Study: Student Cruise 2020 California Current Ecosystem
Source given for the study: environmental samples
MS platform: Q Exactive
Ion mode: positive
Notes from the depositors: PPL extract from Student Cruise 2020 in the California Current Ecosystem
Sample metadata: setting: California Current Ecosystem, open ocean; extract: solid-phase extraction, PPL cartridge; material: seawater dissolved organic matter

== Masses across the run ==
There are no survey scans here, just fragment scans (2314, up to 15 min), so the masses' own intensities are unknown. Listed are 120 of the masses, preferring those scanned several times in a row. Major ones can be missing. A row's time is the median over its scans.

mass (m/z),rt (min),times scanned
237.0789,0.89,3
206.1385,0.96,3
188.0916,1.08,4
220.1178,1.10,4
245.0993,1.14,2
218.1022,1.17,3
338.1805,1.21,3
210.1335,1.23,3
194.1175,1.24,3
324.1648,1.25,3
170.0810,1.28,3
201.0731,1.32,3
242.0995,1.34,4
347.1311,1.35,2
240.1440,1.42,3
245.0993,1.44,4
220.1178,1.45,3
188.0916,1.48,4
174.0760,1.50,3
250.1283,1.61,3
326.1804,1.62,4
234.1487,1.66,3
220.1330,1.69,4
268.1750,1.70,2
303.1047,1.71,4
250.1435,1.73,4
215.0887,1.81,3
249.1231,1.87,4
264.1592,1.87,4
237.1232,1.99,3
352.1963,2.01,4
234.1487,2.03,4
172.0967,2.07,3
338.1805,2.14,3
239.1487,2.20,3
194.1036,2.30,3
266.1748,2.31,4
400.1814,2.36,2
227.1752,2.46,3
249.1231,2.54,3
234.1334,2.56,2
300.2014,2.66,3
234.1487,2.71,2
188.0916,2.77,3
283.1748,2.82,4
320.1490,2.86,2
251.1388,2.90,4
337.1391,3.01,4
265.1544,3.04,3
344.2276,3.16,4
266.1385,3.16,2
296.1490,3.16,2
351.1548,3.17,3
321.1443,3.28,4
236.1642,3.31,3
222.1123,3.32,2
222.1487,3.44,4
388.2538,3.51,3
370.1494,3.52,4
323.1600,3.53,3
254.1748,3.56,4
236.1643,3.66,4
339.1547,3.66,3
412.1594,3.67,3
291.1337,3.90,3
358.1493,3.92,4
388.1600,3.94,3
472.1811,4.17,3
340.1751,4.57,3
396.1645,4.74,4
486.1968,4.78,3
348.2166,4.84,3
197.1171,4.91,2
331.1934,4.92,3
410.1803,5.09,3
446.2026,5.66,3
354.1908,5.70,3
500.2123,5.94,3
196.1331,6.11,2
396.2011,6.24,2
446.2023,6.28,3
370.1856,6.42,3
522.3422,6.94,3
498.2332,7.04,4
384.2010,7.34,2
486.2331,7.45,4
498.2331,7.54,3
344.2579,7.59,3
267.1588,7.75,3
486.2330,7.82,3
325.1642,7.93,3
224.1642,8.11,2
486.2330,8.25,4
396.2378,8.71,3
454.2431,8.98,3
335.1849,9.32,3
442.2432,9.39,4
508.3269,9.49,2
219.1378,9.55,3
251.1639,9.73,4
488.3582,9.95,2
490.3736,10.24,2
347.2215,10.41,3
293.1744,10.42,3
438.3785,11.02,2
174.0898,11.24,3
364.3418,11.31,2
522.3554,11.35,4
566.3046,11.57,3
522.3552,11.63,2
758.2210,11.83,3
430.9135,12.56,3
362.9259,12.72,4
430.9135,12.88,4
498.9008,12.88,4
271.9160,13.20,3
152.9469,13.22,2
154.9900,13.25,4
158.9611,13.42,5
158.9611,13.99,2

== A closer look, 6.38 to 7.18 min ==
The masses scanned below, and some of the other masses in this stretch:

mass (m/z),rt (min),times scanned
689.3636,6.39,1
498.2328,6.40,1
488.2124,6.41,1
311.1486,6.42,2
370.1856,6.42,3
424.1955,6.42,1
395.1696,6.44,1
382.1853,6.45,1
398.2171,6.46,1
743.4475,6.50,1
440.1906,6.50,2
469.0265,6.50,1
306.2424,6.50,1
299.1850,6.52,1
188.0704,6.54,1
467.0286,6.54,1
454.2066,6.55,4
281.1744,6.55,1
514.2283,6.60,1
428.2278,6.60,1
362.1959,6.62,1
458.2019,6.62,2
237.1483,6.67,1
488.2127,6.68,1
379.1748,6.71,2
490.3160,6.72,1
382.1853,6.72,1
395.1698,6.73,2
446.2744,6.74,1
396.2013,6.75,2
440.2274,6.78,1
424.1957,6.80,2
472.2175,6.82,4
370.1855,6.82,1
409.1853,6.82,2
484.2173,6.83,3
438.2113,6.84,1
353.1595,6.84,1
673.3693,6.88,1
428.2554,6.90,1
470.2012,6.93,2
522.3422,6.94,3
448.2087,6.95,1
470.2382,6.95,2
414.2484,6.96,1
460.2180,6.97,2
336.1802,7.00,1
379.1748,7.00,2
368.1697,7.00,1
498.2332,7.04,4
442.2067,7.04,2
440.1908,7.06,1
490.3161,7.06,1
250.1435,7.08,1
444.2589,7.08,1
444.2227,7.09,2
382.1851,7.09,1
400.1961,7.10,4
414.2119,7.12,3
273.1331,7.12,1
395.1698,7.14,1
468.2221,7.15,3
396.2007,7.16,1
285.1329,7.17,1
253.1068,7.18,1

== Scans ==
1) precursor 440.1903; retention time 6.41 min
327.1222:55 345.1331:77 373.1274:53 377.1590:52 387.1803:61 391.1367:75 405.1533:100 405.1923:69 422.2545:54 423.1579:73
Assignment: C21H30NO9+; most likely C21H26O9 as [M+NH4]+. No structure assigned.

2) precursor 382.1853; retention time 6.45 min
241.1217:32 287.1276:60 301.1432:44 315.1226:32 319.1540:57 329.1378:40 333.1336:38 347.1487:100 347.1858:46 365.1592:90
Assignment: Ion formula C19H28NO7+; adduct and structure open. Estimated probability 1.00.
Peaks:
287.1276 C17H19O4+
301.1432 C18H21O4+
315.1226 C18H19O5+
319.1540 C18H23O5+ (loss of CH5NO2)
333.1336 C18H21O6+

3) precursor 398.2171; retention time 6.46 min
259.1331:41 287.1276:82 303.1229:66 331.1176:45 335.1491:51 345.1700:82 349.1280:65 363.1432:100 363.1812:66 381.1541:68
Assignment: C20H32NO7+; most likely C20H28O7 as [M+NH4]+. No structure assigned. Estimated probability 0.96.
Peaks:
287.1276 C17H19O4+
303.1229 C17H19O5+
335.1491 C18H23O6+
345.1700 C20H25O5+ (loss of 2 H2O + NH3)
363.1812 C20H27O6+ (loss of H2O + NH3)

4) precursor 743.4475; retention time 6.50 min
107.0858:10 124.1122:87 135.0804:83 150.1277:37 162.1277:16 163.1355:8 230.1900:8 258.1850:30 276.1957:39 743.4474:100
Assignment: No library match. Formula: undetermined. By mass alone: 162.1277 C11H16N+, 150.1277 C10H16N+, 135.0804 C9H11O+, 124.1122 C8H14N+, 107.0858 C8H11+.

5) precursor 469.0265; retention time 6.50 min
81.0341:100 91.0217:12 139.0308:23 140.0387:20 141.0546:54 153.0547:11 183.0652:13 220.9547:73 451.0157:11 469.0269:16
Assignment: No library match. Formula: undetermined. By mass alone: 153.0547 C8H9O3+, 141.0546 C7H9O3+, 81.0341 C5H5O+.

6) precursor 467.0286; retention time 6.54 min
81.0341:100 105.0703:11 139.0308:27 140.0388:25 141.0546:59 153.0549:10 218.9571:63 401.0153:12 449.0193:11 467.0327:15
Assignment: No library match. Formula: undetermined. Losses from the precursor: H2O to 449.0193. By mass alone: 153.0549 C8H9O3+, 141.0546 C7H9O3+, 105.0703 C8H9+, 81.0341 C5H5O+.

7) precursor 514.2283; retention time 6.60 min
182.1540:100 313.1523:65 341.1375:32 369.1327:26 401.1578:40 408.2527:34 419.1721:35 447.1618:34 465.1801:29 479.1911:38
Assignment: Tentative composition C24H36NO11+. Estimated probability 0.53.
Peaks:
182.1540 C11H20NO+
313.1523 C15H23NO6+•
419.1721 C22H27O8+
479.1911 C24H31O10+ (loss of H2O + NH3)

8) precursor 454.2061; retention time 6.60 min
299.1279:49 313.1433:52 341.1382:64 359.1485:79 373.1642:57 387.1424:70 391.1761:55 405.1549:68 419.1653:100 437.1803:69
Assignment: Ion formula C22H32NO9+; adduct and structure open. Estimated probability 1.00.
Peaks:
313.1433 C19H21O4+
341.1382 C20H21O5+
391.1761 C21H27O7+ (loss of CH5NO2)
405.1549 C21H25O8+

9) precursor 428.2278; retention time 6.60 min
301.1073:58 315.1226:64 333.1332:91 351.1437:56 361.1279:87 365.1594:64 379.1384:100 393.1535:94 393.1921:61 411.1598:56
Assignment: C21H34NO8+; most likely C21H30O8 as [M+NH4]+. No structure assigned. Estimated probability 0.95.
Peaks:
315.1226 C18H19O5+
333.1332 C18H21O6+
351.1437 C18H23O7+
365.1594 C19H25O7+
393.1921 C21H29O7+ (loss of H2O + NH3)

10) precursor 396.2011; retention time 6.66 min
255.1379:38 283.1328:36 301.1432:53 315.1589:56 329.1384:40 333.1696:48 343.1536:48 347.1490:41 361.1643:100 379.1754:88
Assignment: C20H30NO7+; most likely C20H26O7 as [M+NH4]+. No structure assigned. Estimated probability 0.97.
Peaks:
255.1379 C17H19O2+
283.1328 C18H19O3+
301.1432 C18H21O4+
315.1589 C19H23O4+
329.1384 C19H21O5+
333.1696 C19H25O5+ (loss of CH5NO2)
347.1490 C19H23O6+
379.1754 C20H27O7+ (loss of NH3)

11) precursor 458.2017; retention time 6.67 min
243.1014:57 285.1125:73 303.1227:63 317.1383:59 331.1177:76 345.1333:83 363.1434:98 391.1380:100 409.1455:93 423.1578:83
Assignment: C21H32NO10+; most likely C21H28O10 as [M+NH4]+. No structure assigned.

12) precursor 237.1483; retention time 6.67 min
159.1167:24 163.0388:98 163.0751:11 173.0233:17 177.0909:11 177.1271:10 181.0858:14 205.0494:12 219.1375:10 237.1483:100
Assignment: Ion formula C14H21O3+; adduct and structure open.

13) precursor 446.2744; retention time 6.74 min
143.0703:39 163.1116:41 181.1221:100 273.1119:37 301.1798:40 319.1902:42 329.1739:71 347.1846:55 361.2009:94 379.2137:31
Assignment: C22H40NO8+; most likely C22H36O8 as [M+NH4]+. No structure assigned. Estimated probability 0.97.
Peaks:
143.0703 C7H11O3+
163.1116 C11H15O+
181.1221 C11H17O2+
301.1798 C19H25O3+
319.1902 C19H27O4+
361.2009 C21H29O5+

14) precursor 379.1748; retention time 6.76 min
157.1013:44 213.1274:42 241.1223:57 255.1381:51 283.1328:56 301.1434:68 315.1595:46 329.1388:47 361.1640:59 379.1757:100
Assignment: Elutes with scan 10, and the two masses fit one molecule, C20H26O7, as [M+NH4]+ there and [M+H]+ here. The ion is then C20H27O7+.
Peaks:
157.1013 C12H13+
213.1274 C15H17O+ (loss of C5H10O6)
241.1223 C16H17O2+ (loss of C4H10O5)
255.1381 C17H19O2+ (loss of C3H8O5)
283.1328 C18H19O3+
301.1434 C18H21O4+ (loss of C2H6O3)
315.1595 C19H23O4+ (loss of CH2O2 + H2O)
329.1388 C19H21O5+
379.1757 precursor

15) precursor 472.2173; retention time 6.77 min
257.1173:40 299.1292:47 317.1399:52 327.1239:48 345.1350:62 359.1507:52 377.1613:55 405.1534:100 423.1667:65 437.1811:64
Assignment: C22H34NO10+; most likely C22H30O10 as [M+NH4]+. No structure assigned. Estimated probability 0.95.
Peaks:
257.1173 C16H17O3+
327.1239 C19H19O5+
345.1350 C19H21O6+
359.1507 C20H23O6+
377.1613 C20H25O7+
423.1667 C21H27O9+
437.1811 C22H29O9+ (loss of H2O + NH3)

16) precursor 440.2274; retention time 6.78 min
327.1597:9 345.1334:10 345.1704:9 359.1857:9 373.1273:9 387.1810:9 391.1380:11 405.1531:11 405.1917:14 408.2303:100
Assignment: C22H34NO8+; most likely C22H30O8 as [M+NH4]+. No structure assigned. Much of the strong signal is not assigned to this ion.

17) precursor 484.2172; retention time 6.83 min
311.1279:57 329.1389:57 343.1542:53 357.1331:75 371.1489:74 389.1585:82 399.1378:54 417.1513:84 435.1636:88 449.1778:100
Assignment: Ion formula C23H34NO10+; adduct and structure open.

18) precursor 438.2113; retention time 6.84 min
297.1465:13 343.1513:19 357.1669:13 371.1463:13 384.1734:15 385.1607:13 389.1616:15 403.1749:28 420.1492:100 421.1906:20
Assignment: Ion formula C22H32NO8+; adduct and structure open. A better scan would help confirm this.

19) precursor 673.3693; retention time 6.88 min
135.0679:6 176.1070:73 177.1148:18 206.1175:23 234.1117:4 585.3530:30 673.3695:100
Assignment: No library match. Candidate ion formulas, none certain: C36H53N2O10+ 0.20.

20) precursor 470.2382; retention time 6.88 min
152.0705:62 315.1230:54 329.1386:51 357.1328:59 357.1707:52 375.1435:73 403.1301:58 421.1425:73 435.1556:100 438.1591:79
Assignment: Ion formula C23H36NO9+; adduct and structure open. A better scan would help confirm this. Much of the strong signal is not assigned to this ion.

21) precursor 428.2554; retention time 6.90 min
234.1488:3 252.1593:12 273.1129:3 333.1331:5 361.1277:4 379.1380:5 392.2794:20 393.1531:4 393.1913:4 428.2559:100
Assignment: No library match. Formula: undetermined. Losses from the precursor: HCl to 392.2794.

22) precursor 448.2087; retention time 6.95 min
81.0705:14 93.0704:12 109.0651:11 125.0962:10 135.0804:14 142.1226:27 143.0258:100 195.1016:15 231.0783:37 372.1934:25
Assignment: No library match. Candidate ion formulas, none certain: C20H35NO8P+ 0.83. The first would be C20H34NO8P as [M+H]+. Under C20H35NO8P+: fragment formulas: 372.1934 C18H31NO5P+, 231.0783 C10H16O4P+, 195.1016 C11H15O3+, 142.1226 C8H16NO+, 135.0804 C9H11O+, 125.0962 C8H13O+, 109.0651 C7H9O+, 93.0704 C7H9+, 81.0705 C6H9+.

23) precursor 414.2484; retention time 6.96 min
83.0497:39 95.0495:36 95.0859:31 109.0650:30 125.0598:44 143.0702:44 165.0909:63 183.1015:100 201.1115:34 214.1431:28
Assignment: C21H36NO7+; most likely C21H35NO7 as [M+H]+. No structure assigned. Estimated probability 0.90.
Peaks:
83.0497 C5H7O+
95.0495 C6H7O+
95.0859 C7H11+
109.0650 C7H9O+
125.0598 C7H9O2+
143.0702 C7H11O3+
165.0909 C10H13O2+
183.1015 C10H15O3+

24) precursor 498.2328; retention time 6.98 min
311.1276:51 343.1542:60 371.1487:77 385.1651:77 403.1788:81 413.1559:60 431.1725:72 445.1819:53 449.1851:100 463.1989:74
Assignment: C24H36NO10+; most likely C24H32O10 as [M+NH4]+. No structure assigned.

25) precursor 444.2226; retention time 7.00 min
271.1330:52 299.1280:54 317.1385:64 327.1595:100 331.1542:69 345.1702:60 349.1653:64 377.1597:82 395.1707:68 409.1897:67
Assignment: C21H34NO9+; most likely C21H30O9 as [M+NH4]+. No structure assigned. Estimated probability 0.90.
Peaks:
299.1280 C18H19O4+
317.1385 C18H21O5+
327.1595 C20H23O4+
331.1542 C19H23O5+
345.1702 C20H25O5+
349.1653 C19H25O6+
377.1597 C20H25O7+
395.1707 C20H27O8+

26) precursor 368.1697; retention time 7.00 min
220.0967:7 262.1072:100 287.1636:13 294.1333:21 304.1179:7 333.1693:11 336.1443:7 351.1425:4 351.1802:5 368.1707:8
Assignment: Tentative composition C18H26NO7+. Estimated probability 0.62.
Peaks:
220.0967 C12H14NO3+ (loss of C6H12O4)
262.1072 C14H16NO4+ (loss of C4H10O3)
294.1333 C15H20NO5+ (loss of C3H6O2)
304.1179 C16H18NO5+
336.1443 C17H22NO6+ (loss of CH4O)
368.1707 precursor

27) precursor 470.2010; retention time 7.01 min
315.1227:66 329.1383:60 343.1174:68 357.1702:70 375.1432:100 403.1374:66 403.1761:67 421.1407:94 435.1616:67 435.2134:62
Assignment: C22H32NO10+; most likely C22H28O10 as [M+NH4]+. No structure assigned.

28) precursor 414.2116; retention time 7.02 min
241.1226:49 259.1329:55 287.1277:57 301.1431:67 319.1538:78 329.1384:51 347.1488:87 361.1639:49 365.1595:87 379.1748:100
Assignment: C20H32NO8+; most likely C20H28O8 as [M+NH4]+. No structure assigned.

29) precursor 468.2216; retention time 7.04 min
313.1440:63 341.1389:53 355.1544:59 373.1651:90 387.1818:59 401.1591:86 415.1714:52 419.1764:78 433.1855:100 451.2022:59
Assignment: C23H34NO9+; most likely C23H30O9 as [M+NH4]+. No structure assigned.

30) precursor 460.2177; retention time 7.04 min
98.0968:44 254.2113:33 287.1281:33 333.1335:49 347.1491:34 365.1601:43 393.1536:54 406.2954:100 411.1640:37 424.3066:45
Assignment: Tentative composition C21H34NO10+. Estimated probability 0.84.
Peaks:
254.2113 C15H28NO2+
333.1335 C18H21O6+
347.1491 C19H23O6+
365.1601 C19H25O7+

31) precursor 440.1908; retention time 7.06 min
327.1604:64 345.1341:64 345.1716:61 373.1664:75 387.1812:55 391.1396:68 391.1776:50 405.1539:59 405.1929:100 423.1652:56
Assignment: C21H30NO9+; most likely C21H26O9 as [M+NH4]+. No structure assigned. Estimated probability 0.96.
Peaks:
327.1604 C20H23O4+
345.1341 C19H21O6+
391.1396 C20H23O8+
423.1652 C21H27O9+ (loss of NH3)

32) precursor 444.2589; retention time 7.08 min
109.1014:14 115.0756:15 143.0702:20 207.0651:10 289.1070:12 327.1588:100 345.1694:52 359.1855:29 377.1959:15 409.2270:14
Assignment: C22H38NO8+; most likely C22H34O8 as [M+NH4]+. No structure assigned.

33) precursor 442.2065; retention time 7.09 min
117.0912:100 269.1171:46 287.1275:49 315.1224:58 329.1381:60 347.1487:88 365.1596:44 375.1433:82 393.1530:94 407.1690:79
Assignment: C21H32NO9+; most likely C21H28O9 as [M+NH4]+. No structure assigned.

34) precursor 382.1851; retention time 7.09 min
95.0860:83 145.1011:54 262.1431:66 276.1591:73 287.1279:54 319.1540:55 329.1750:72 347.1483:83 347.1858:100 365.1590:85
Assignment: Ion formula C19H28NO7+; adduct and structure open. Estimated probability 0.97.
Peaks:
95.0860 C7H11+
145.1011 C11H13+
276.1591 C16H22NO3+ (loss of C3H6O4)
287.1279 C17H19O4+
319.1540 C18H23O5+ (loss of CH5NO2)

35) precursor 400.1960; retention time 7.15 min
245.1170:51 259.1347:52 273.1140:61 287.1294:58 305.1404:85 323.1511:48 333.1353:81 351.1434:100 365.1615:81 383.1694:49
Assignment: C19H30NO8+; most likely C19H26O8 as [M+NH4]+. No structure assigned.

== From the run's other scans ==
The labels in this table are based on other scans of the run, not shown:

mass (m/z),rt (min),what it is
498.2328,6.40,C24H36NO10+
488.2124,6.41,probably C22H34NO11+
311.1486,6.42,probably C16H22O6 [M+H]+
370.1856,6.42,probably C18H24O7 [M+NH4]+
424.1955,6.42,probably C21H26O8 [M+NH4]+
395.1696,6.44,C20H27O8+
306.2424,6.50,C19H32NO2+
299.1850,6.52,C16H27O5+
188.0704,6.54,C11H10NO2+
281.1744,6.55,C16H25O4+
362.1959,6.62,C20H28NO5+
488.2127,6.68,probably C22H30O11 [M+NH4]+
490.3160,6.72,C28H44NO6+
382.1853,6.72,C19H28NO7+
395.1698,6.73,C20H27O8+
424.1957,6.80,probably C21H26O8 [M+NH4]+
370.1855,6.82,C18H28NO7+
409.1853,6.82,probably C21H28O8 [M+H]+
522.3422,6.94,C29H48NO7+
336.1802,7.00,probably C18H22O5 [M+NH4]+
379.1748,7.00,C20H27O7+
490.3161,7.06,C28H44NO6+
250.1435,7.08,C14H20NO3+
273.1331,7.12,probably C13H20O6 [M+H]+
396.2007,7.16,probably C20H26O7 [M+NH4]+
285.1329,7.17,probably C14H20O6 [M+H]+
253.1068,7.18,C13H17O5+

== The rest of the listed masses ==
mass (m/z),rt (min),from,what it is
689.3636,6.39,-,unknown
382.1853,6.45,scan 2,C19H28NO7+
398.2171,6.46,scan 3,probably C20H28O7 [M+NH4]+
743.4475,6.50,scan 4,unknown
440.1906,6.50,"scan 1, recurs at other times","probably C21H26O9 [M+NH4]+ (perhaps background, or a peak's tail)"
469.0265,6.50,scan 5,unknown
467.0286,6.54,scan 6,unknown
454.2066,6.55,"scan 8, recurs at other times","C22H32NO9+ (perhaps background, or a peak's tail)"
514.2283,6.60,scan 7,tentatively C24H36NO11+
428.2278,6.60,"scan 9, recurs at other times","probably C21H30O8 [M+NH4]+ (perhaps background, or a peak's tail)"
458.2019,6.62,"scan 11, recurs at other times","probably C21H28O10 [M+NH4]+ (perhaps background, or a peak's tail)"
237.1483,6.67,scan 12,probably C14H21O3+
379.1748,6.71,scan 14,probably C20H26O7 [M+H]+
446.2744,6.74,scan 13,probably C22H36O8 [M+NH4]+
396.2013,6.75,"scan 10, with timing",probably [M+NH4]+ of the molecule that gives 379.1748 (C20H26O7)
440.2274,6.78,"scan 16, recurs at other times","probably C22H30O8 [M+NH4]+ (the spectrum may be mixed) (perhaps background, or a peak's tail)"
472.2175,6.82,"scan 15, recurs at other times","probably C22H30O10 [M+NH4]+ (perhaps background, or a peak's tail)"
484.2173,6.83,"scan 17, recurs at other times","probably C23H34NO10+ (perhaps background, or a peak's tail)"
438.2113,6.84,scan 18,probably C22H32NO8+
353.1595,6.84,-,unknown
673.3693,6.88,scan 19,unknown
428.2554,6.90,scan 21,unknown
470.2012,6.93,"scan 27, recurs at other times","probably C22H28O10 [M+NH4]+ (perhaps background, or a peak's tail)"
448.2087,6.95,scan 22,unknown
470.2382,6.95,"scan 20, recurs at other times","probably C23H36NO9+ (the spectrum may be mixed) (perhaps background, or a peak's tail)"
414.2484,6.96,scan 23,probably C21H35NO7 [M+H]+
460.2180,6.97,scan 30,tentatively C21H34NO10+
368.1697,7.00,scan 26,tentatively C18H26NO7+
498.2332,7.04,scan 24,probably C24H32O10 [M+NH4]+
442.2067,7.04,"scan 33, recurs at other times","probably C21H28O9 [M+NH4]+ (perhaps background, or a peak's tail)"
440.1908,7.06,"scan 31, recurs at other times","probably C21H26O9 [M+NH4]+ (perhaps background, or a peak's tail)"
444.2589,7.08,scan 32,probably C22H34O8 [M+NH4]+
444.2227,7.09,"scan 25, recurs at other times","probably C21H30O9 [M+NH4]+ (perhaps background, or a peak's tail)"
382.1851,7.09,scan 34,C19H28NO7+
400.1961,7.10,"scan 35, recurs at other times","probably C19H26O8 [M+NH4]+ (perhaps background, or a peak's tail)"
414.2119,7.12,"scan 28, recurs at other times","probably C20H28O8 [M+NH4]+ (perhaps background, or a peak's tail)"
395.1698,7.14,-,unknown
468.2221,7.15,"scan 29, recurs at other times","probably C23H30O9 [M+NH4]+ (perhaps background, or a peak's tail)"

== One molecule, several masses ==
- At 6.71 min, 2 masses probably come from one molecule, C20H26O7: 379.1748 [M+H]+ and 396.2013 [M+NH4]+.